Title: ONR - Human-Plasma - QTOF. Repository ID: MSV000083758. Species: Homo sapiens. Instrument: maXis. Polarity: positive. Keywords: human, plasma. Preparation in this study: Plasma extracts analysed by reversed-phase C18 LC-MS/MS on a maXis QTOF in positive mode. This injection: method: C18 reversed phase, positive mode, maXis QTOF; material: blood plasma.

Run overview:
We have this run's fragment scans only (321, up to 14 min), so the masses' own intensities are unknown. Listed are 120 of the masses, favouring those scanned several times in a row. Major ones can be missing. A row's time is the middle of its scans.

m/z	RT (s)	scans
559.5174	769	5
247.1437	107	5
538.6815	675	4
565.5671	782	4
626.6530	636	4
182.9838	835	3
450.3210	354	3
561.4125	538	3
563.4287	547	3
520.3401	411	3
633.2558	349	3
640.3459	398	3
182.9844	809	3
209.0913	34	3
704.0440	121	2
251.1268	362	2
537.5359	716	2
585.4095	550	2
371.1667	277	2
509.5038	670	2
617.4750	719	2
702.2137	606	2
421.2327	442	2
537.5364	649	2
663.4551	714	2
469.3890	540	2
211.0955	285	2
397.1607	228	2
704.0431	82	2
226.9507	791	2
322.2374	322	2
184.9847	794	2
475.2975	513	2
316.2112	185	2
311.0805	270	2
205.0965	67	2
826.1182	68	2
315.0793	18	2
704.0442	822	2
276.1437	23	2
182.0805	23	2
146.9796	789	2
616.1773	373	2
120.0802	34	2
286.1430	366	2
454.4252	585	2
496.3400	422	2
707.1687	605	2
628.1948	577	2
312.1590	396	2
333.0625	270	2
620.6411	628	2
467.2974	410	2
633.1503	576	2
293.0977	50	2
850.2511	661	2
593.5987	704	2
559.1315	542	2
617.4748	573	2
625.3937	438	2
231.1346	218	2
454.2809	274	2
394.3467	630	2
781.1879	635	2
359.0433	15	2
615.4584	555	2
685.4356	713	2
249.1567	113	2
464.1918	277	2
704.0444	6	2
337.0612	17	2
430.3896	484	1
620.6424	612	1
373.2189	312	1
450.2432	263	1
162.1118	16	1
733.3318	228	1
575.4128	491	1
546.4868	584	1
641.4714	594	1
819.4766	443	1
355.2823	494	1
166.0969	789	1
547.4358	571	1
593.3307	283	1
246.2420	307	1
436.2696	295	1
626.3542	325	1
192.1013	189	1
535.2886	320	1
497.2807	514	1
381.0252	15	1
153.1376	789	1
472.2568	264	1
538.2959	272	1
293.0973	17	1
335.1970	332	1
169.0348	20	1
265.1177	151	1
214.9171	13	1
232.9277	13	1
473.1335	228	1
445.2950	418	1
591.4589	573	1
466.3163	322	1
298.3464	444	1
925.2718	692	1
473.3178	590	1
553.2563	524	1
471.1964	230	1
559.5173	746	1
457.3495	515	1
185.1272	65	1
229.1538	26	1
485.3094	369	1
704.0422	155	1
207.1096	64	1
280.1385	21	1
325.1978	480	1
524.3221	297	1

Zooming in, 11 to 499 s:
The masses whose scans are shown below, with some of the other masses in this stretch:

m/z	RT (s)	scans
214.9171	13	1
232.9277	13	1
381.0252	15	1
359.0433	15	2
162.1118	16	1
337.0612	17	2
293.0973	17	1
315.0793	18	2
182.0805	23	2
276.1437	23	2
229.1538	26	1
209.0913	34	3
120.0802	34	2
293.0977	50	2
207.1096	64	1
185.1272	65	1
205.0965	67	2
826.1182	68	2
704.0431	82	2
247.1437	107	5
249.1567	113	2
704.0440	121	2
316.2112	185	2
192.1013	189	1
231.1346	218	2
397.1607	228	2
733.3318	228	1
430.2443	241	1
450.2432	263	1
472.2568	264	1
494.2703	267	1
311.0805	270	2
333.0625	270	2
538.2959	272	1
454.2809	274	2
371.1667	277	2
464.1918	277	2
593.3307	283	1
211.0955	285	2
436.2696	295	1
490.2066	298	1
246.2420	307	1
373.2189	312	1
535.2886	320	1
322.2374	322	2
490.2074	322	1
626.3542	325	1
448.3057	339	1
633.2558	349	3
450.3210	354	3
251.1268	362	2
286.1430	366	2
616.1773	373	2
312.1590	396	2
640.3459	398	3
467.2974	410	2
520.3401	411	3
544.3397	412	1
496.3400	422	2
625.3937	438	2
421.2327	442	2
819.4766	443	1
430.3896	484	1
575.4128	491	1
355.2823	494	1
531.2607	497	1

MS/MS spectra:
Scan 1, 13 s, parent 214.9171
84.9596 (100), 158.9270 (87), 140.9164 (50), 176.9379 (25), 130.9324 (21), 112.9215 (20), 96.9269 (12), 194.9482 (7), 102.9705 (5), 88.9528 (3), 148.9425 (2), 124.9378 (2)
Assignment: Likely inorganic or metal-containing ion.

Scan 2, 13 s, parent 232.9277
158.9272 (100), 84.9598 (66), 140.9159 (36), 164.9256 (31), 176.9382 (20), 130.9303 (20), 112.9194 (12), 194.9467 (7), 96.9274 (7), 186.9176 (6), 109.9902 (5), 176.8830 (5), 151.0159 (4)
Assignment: Likely inorganic or metal-containing ion.

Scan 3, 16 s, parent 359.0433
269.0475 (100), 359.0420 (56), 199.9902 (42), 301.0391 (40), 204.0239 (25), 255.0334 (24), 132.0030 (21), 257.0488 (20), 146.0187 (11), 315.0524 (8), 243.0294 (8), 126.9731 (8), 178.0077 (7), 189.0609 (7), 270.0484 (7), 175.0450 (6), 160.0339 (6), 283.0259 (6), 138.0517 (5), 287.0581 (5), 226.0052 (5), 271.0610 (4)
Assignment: Tentative composition C10H8N8NaO6+. This ion alone may not settle the call.
Peak assignments:
  199.9902 C3H3N3NaO6+
  226.0052 C5H5N3NaO6+
  287.0581 C8H8N8NaO3+ (loss of C2O3)
  301.0391 C8H6N8NaO4+ (loss of C2H2O2)
  315.0524 C9H8N8NaO4+ (loss of CO2)
  359.0420 C10H8N8NaO6+ (precursor)

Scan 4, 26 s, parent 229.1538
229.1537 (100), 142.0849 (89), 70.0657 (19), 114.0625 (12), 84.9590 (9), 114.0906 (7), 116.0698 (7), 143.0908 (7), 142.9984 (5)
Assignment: [M]+ of C11H21N2O3; best candidate, uncertain: Tmap, CC(C(=O)N1CCCC1C(=O)[O-])[N+](C)(C)C.
Peak assignments:
  70.0657 C4H8N+
  114.0906 C6H12NO+
  116.0698 C5H10NO2+
  142.0849 C7H12NO2+ (loss of C4H9NO)
  229.1537 C11H21N2O3+ (precursor)
Ranked candidates:
  Tmap, CC(C(=O)N1CCCC1C(=O)[O-])[N+](C)(C)C as [M]+: 0.63
  C[N+](C)(C)CCC(=O)N1CCCC1C(=O)O as [M]+ (in silico): 0.03
  other: 0.34

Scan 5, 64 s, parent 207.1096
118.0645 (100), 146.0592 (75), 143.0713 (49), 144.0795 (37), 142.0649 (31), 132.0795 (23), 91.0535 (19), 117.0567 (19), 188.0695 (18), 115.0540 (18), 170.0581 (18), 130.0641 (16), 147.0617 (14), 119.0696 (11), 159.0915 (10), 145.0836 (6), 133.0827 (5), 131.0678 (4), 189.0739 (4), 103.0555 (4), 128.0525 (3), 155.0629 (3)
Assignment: Ion formula C9H16N2NaO2+; adduct and structure open. This ion alone may not settle the call.

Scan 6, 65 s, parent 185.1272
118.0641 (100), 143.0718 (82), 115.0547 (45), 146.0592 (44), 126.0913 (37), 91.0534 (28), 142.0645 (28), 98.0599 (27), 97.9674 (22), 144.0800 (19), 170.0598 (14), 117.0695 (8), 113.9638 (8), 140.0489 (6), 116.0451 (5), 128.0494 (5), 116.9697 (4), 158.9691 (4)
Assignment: Tentative composition C9H17N2O2+. Some main peaks are unassigned, so the spectrum may be mixed.

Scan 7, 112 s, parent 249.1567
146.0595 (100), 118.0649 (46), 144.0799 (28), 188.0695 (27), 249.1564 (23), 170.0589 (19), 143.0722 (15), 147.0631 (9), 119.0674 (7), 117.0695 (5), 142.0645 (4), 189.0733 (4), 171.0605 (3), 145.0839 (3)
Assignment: Tentative composition C12H22N2NaO2+. This ion alone may not settle the call. Some main peaks are unassigned, so the spectrum may be mixed.

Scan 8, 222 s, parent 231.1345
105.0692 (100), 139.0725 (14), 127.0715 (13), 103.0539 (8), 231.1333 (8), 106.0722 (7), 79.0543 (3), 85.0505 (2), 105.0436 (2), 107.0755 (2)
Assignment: Ion C11H15N6+, likely [M+H]+ of C11H14N6; structure open.
Ranked candidates for C11H14N6 [M+H]+:
  2-N-[(2-methylphenyl)methyl]-1,3,5-triazine-2,4,6-triamine, Cc1ccccc1CNc1nc(N)nc(N)n1: 0.50
  2-N-[(4-methylphenyl)methyl]-1,3,5-triazine-2,4,6-triamine, Cc1ccc(CNc2nc(N)nc(N)n2)cc1: 0.04
  other: 0.46

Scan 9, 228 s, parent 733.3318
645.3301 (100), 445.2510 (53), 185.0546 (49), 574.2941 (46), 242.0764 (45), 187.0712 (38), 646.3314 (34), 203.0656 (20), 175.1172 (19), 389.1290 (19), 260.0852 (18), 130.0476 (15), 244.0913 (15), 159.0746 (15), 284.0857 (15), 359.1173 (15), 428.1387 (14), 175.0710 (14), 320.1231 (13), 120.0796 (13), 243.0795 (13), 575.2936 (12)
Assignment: By mass alone: 120.0796 C8H10N+.

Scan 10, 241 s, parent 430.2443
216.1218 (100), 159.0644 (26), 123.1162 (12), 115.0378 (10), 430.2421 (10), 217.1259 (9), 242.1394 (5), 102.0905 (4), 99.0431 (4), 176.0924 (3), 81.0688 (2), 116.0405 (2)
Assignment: [M+H]+ of C21H35NO8, probably COC(=O)CCC(=O)OCCN1C(C)(C)CC(OC(=O)CCC(=O)OC)CC1(C)C. Likely class: Carboxylic acids and derivatives.
Peak assignments:
  102.0905 C5H12NO+
  115.0378 C5H7O3+ (piece *C(=O)CCC(=O)OC)
  123.1162 C9H15+
  159.0644 C7H11O4+ (piece *CCOC(=O)CCC(=O)OC)
  216.1218 C10H18NO4+
  242.1394 C12H20NO4+
  430.2421 C21H36NO8+ (precursor)
Ranked candidates for C21H35NO8 [M+H]+:
  COC(=O)CCC(=O)OCCN1C(C)(C)CC(OC(=O)CCC(=O)OC)CC1(C)C: 0.78
  other: 0.22

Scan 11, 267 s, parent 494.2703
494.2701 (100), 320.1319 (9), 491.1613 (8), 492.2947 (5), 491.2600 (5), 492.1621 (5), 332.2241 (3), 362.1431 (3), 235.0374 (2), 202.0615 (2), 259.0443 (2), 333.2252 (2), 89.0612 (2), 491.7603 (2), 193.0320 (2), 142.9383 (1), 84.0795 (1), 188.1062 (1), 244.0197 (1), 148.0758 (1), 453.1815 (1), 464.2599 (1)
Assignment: Losses from the precursor: CH2O to 464.2599. By mass alone: 84.0795 C5H10N+. Often a marker: 84.0795 (lysine or pipecolate immonium); isomers are possible.

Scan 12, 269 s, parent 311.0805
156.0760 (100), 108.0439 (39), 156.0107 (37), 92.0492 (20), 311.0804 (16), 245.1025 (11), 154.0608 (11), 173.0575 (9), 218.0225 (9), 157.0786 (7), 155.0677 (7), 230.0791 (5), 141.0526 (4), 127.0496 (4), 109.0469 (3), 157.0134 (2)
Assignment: [M+H]+ of C12H14N4O4S, probably Sulfadimethoxine, COc1cc(NS(=O)(=O)c2ccc(N)cc2)nc(OC)n1. Likely class: Benzene and substituted derivatives.
Peak assignments:
  92.0492 C6H6N+ (piece *c1ccc(N)cc1)
  108.0439 C6H6NO+
  154.0608 C6H8N3O2+ (piece *Nc1cc(OC)nc(OC)n1)
  156.0107 C6H6NO2S+ (piece *S(=O)(=O)c1ccc(N)cc1)
  156.0760 C6H10N3O2+ (piece *Nc1cc(OC)nc(OC)n1)
  218.0225 C6H8N3O4S+ (piece *S(=O)(=O)Nc1cc(OC)nc(OC)n1)
  245.1025 C12H13N4O2+ (loss of H2O2S)
  311.0804 C12H15N4O4S+ (precursor)
Ranked candidates for C12H14N4O4S [M+H]+:
  Sulfadimethoxine, COc1cc(NS(=O)(=O)c2ccc(N)cc2)nc(OC)n1: 0.79
  sulphamoprine, COc1cc(OC)nc(NS(=O)(=O)c2ccc(N)cc2)n1: 0.09
  Sulfadoxine, COc1ncnc(NS(=O)(=O)c2ccc(N)cc2)c1OC: 0.05
  other: 0.07

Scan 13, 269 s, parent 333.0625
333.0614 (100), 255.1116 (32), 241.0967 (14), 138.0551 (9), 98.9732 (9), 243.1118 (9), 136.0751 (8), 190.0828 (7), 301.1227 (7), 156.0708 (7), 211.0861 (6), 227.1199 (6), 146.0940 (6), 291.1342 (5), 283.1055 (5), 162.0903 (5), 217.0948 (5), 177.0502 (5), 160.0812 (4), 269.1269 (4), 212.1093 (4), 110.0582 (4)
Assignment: Appears at about the same time as scan 12, and together they fit one molecule, C12H14N4O4S, as [M+H]+ there and [M+Na]+ here. So this ion is probably C12H14N4NaO4S+.

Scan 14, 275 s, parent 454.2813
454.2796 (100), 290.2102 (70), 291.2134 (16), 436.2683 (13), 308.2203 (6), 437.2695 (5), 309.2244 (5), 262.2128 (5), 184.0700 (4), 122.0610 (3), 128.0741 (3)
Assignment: Ion C24H40NO7+, likely [M+H]+ of C24H39NO7; structure open.
Peak assignments:
  290.2102 C18H28NO2+
  308.2203 C18H30NO3+
  309.2244 C15H33O6+
  436.2683 C24H38NO6+ (loss of H2O)
  454.2796 C24H40NO7+ (precursor)

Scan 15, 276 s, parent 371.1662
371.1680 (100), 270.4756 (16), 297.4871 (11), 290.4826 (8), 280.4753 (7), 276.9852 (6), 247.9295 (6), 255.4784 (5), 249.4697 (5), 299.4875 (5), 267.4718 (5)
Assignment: Tentative composition C16H28NaO8+. This scan alone may not settle the call.

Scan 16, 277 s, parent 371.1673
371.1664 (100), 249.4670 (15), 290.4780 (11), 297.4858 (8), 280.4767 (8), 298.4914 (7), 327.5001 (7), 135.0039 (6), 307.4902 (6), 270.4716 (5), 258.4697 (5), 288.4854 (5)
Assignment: Tentative composition C16H28NaO8+. This scan alone may not settle the call.

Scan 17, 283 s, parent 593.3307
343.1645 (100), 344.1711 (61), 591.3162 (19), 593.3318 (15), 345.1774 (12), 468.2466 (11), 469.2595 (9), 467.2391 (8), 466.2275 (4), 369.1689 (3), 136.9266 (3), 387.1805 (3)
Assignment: Ion C33H45N4O6+, likely [M+H]+ of C33H44N4O6; structure open.
Peak assignments:
  343.1645 C19H23N2O4+
  344.1711 C19H24N2O4+•
  467.2391 C28H35O6+
  468.2466 C26H34N3O5+
  593.3318 C33H45N4O6+ (precursor)
Ranked candidates for C33H44N4O6 [M+H]+:
  CCC1=C(C)C(=O)NC1CC1=NC(=Cc2[nH]c(CC3NC(=O)C(CC)C3C)c(C)c2CCC(=O)O)C(CCC(=O)O)=C1C (in silico): 0.12
  CCC=C(C)C(Cc1[nH]c(C=C2N=C(CC3NC(=O)C(C)=C3CC)C(C)=C2CCC(=O)O)c(CCC(=O)O)c1C)NC=O: 0.04
  other: 0.84

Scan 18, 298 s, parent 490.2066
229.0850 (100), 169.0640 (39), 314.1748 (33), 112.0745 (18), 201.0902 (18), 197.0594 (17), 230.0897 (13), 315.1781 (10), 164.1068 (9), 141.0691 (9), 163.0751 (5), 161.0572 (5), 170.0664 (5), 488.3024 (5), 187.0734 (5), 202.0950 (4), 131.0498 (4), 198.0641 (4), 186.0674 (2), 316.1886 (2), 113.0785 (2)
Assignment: Ion C25H32NO9+, likely [M+H]+ of C25H31NO9; structure open. Likely class: Organooxygen compounds.
Peak assignments:
  112.0745 C6H10NO+
  141.0691 C11H9+
  163.0751 C10H11O2+
  164.1068 C10H14NO+
  169.0640 C12H9O+
  187.0734 C12H11O2+
  197.0594 C13H9O2+
  201.0902 C13H13O2+
  229.0850 C14H13O3+
  314.1748 C19H24NO3+
Ranked candidates for C25H31NO9 [M+H]+:
  COc1cc(C=CC=CC=CC(=O)N2CCCCC2)ccc1OC1OC(C(=O)O)C(O)C(O)C1O (in silico): 0.15
  other: 0.85

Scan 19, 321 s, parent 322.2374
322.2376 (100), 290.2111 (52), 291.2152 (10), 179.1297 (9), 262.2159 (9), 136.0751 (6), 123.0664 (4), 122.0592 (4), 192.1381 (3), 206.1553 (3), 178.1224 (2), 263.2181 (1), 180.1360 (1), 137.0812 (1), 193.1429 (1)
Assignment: [M+H]+ of C19H31NO3; a weak lead is methyl 12-(5-hydroxy-6-methyl-2-pyridinyl)dodecanoate, COC(=O)CCCCCCCCCCCc1ccc(O)c(C)n1 or something close to it.
Peak assignments:
  122.0592 C7H8NO+
  136.0751 C8H10NO+
  179.1297 C11H17NO+•
  192.1381 C12H18NO+
  262.2159 C17H28NO+ (loss of C2H4O2)
  290.2111 C18H28NO2+ (loss of CH4O)
  322.2376 C19H32NO3+ (precursor)
Ranked candidates for C19H31NO3 [M+H]+:
  methyl 12-(5-hydroxy-6-methyl-2-pyridinyl)dodecanoate, COC(=O)CCCCCCCCCCCc1ccc(O)c(C)n1: 0.27
  other: 0.73

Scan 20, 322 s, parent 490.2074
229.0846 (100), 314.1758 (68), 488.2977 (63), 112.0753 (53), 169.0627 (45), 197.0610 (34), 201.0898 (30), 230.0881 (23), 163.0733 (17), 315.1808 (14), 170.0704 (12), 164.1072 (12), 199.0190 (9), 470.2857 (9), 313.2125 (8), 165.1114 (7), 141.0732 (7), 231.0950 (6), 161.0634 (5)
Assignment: Losses from the precursor: C6H8O6 to 314.1758. By mass alone: 164.1072 C10H14NO+.

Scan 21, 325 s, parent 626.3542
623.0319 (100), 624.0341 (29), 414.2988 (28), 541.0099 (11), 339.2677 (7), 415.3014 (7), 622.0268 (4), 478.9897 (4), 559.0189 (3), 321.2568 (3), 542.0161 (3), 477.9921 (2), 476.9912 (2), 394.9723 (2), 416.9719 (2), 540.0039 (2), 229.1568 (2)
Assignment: Ion C32H52NO11+, likely [M+H]+ of C32H51NO11; structure open. Some main peaks are unassigned, so the spectrum may be mixed.

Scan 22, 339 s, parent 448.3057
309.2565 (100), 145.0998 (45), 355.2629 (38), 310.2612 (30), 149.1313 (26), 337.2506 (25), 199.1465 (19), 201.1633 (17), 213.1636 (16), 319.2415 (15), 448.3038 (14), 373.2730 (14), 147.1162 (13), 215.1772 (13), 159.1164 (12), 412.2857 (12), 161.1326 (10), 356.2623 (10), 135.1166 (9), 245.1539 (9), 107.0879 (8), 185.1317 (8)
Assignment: Ion formula C26H42NO5+; adduct and structure open. Likely class: Steroids and steroid derivatives.
Peak assignments:
  135.1166 C10H15+
  145.0998 C11H13+
  147.1162 C11H15+
  149.1313 C11H17+
  159.1164 C12H15+
  161.1326 C12H17+
  185.1317 C14H17+
  199.1465 C15H19+
  201.1633 C15H21+
  213.1636 C16H21+
  215.1772 C16H23+
  245.1539 C16H21O2+
  309.2565 C23H33+
  319.2415 C24H31+
  337.2506 C24H33O+
  355.2629 C24H35O2+ (loss of C2H7NO3)
  373.2730 C24H37O3+ (loss of C2H5NO2)
  412.2857 C26H38NO3+ (loss of 2 H2O)
  448.3038 C26H42NO5+ (precursor)

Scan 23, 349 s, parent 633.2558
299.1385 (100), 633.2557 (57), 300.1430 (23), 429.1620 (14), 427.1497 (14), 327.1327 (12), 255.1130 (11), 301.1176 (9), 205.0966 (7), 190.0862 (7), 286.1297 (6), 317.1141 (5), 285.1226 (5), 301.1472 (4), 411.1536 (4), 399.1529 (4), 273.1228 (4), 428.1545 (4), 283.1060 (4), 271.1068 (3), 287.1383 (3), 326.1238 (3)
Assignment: Tentative composition C33H37N4O9+.
Peak assignments:
  190.0862 C11H12NO2+
  205.0966 C11H13N2O2+
  255.1130 C15H15N2O2+
  285.1226 C16H17N2O3+
  299.1385 C17H19N2O3+
  301.1176 C16H17N2O4+
  327.1327 C18H19N2O4+
  399.1529 C21H23N2O6+
  411.1536 C22H23N2O6+
  633.2557 C33H37N4O9+ (precursor)

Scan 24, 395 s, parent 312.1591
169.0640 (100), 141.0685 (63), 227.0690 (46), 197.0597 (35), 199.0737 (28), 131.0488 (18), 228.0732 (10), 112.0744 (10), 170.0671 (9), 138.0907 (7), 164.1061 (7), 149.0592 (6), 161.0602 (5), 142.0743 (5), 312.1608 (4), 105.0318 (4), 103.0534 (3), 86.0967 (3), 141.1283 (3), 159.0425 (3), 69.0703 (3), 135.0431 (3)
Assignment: Ion formula C19H22NO3+; adduct and structure open. Likely class: Benzodioxoles.
Peak assignments:
  112.0744 C6H10NO+
  131.0488 C9H7O+
  138.0907 C8H12NO+
  141.0685 C11H9+
  149.0592 C9H9O2+
  164.1061 C10H14NO+
  169.0640 C12H9O+
  197.0597 C13H9O2+
  199.0737 C13H11O2+
  227.0690 C14H11O3+ (loss of C5H11N)
  312.1608 C19H22NO3+ (precursor)

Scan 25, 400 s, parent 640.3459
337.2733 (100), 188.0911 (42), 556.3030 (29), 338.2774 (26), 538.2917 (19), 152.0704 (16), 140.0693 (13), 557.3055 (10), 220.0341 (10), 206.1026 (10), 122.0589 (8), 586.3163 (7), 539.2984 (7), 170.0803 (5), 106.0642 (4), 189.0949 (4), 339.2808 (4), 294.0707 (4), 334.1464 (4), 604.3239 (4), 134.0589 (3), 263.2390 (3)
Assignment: Ion C29H55NO12P+, likely [M+H]+ of C29H54NO12P; structure open. Likely class: Glycerophospholipids.
Peak assignments:
  106.0642 C7H8N+
  122.0589 C7H8NO+
  140.0693 C7H10NO2+
  152.0704 C8H10NO2+
  170.0803 C8H12NO3+
  188.0911 C8H14NO4+
  206.1026 C8H16NO5+
  337.2733 C21H37O3+
  538.2917 C28H45NO7P+
  556.3030 C28H47NO8P+
Ranked candidates for C29H54NO12P [M+H]+:
  CCCCCC=CCC=CCCCCCCCC(=O)OCC(O)COP(=O)(O)OCCNCC1(O)OCC(O)C(O)C1O: 0.44
  CCCCCC=CCC=CCCCCCCCC(=O)OC(CO)COP(=O)(O)OCCNCC1(O)OCC(O)C(O)C1O: 0.27
  Hexosyl LPE 18:2, CCCCCC=CCC=CCCCCCCCC(=O)OC(CO)COP(=O)(O)OCCNC1OC(CO)C(O)C(O)C1O: 0.06
  other: 0.23

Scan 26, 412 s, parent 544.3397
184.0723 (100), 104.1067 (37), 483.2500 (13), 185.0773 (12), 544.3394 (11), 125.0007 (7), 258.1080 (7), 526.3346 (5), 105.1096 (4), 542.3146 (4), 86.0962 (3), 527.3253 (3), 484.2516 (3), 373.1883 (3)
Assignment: Level 3: LPC 20:4 | C28H50NO7P | [M+H]+.
Peak assignments:
  104.1067 C5H14NO+
  184.0723 C5H15NO4P+
  258.1080 C8H21NO6P+
  544.3394 C28H51NO7P+ (precursor)

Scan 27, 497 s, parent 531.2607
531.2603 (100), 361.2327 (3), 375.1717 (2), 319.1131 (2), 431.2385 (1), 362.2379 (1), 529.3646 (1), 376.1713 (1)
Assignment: Ion C33H34F3N2O+; neutral C33H33F3N2O, RDBE 17; structure open.
Peak assignments:
  319.1131 C21H15F2N+•
  375.1717 C28H23O+
  531.2603 C33H34F3N2O+ (precursor)

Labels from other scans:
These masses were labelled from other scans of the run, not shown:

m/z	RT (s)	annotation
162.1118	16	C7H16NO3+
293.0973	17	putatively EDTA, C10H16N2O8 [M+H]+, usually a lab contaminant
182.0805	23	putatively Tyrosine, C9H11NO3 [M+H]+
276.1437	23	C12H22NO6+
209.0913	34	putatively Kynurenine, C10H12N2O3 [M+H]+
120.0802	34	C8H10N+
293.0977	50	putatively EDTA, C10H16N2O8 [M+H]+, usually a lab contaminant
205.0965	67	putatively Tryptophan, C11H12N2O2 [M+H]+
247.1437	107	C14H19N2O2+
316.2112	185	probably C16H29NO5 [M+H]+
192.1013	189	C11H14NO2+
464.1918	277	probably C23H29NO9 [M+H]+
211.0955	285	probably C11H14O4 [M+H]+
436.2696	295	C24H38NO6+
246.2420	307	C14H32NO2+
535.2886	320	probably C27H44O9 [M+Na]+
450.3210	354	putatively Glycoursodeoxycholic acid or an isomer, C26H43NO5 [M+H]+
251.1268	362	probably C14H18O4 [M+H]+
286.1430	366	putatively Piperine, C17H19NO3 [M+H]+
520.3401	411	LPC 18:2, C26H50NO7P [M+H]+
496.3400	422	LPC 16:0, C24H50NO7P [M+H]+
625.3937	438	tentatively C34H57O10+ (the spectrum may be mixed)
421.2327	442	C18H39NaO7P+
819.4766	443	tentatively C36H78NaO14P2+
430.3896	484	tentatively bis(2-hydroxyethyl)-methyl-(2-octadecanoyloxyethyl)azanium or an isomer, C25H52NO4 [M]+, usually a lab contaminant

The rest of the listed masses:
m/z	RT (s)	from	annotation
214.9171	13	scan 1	probably an inorganic or metal-containing ion
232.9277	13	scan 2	probably an inorganic or metal-containing ion
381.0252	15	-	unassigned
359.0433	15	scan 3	tentatively C10H8N8NaO6+
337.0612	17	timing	probably [M+2Na-H]+ of the molecule that gives 293.0973 (putatively EDTA), usually a lab contaminant
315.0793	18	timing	probably [M+Na]+ of the molecule that gives 293.0973 (putatively EDTA), usually a lab contaminant
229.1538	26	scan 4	tentatively Tmap, C11H21N2O3 [M]+
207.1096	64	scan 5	probably C9H16N2NaO2+
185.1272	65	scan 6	tentatively C9H17N2O2+ (the spectrum may be mixed)
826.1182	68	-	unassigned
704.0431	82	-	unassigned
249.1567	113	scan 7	tentatively C12H22N2NaO2+ (the spectrum may be mixed)
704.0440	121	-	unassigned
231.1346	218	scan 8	probably C11H14N6 [M+H]+
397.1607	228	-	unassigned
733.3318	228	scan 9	unassigned
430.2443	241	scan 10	likely COC(=O)CCC(=O)OCCN1C(C)(C)CC(OC(=O)CCC(=O)OC)CC1(C)C, C21H35NO8 [M+H]+, usually a lab contaminant
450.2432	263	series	probably a PEG-type polymer or detergent, in a series 44.026 Da apart in neutral mass
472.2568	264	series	probably a PEG-type polymer or detergent, in a series 44.026 Da apart in neutral mass
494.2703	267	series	probably a PEG-type polymer or detergent, in a series 44.026 Da apart in neutral mass
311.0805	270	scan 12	likely Sulfadimethoxine, C12H14N4O4S [M+H]+, often an added standard
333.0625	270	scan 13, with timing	probably [M+Na]+ of the molecule that gives 311.0805 (likely Sulfadimethoxine), often an added standard
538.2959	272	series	probably a PEG-type polymer or detergent, in a series 44.026 Da apart in neutral mass
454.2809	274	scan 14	probably C24H39NO7 [M+H]+
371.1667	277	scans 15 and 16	tentatively C16H28NaO8+
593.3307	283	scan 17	probably C33H44N4O6 [M+H]+
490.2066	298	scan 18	probably C25H31NO9 [M+H]+
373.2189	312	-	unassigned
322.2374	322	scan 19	tentatively methyl 12-(5-hydroxy-6-methyl-2-pyridinyl)dodecanoate or an isomer, C19H31NO3 [M+H]+
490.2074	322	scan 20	unassigned
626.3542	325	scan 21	probably C32H51NO11 [M+H]+ (the spectrum may be mixed)
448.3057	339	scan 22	C26H42NO5+
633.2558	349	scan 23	tentatively C33H37N4O9+
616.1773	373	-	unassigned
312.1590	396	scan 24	C19H22NO3+
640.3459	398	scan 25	probably C29H54NO12P [M+H]+
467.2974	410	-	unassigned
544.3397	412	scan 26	LPC 20:4, C28H50NO7P [M+H]+
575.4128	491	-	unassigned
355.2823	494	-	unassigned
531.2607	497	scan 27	C33H34F3N2O+

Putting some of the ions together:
- At 17 s, 3 masses probably come from one molecule, putatively EDTA (C10H16N2O8), usually a lab contaminant: 293.0973 [M+H]+, 315.0793 [M+Na]+ and 337.0612 [M+2Na-H]+.
- At 270 s, 2 masses probably come from one molecule, likely Sulfadimethoxine (C12H14N4O4S), often an added standard: 311.0805 [M+H]+ and 333.0625 [M+Na]+.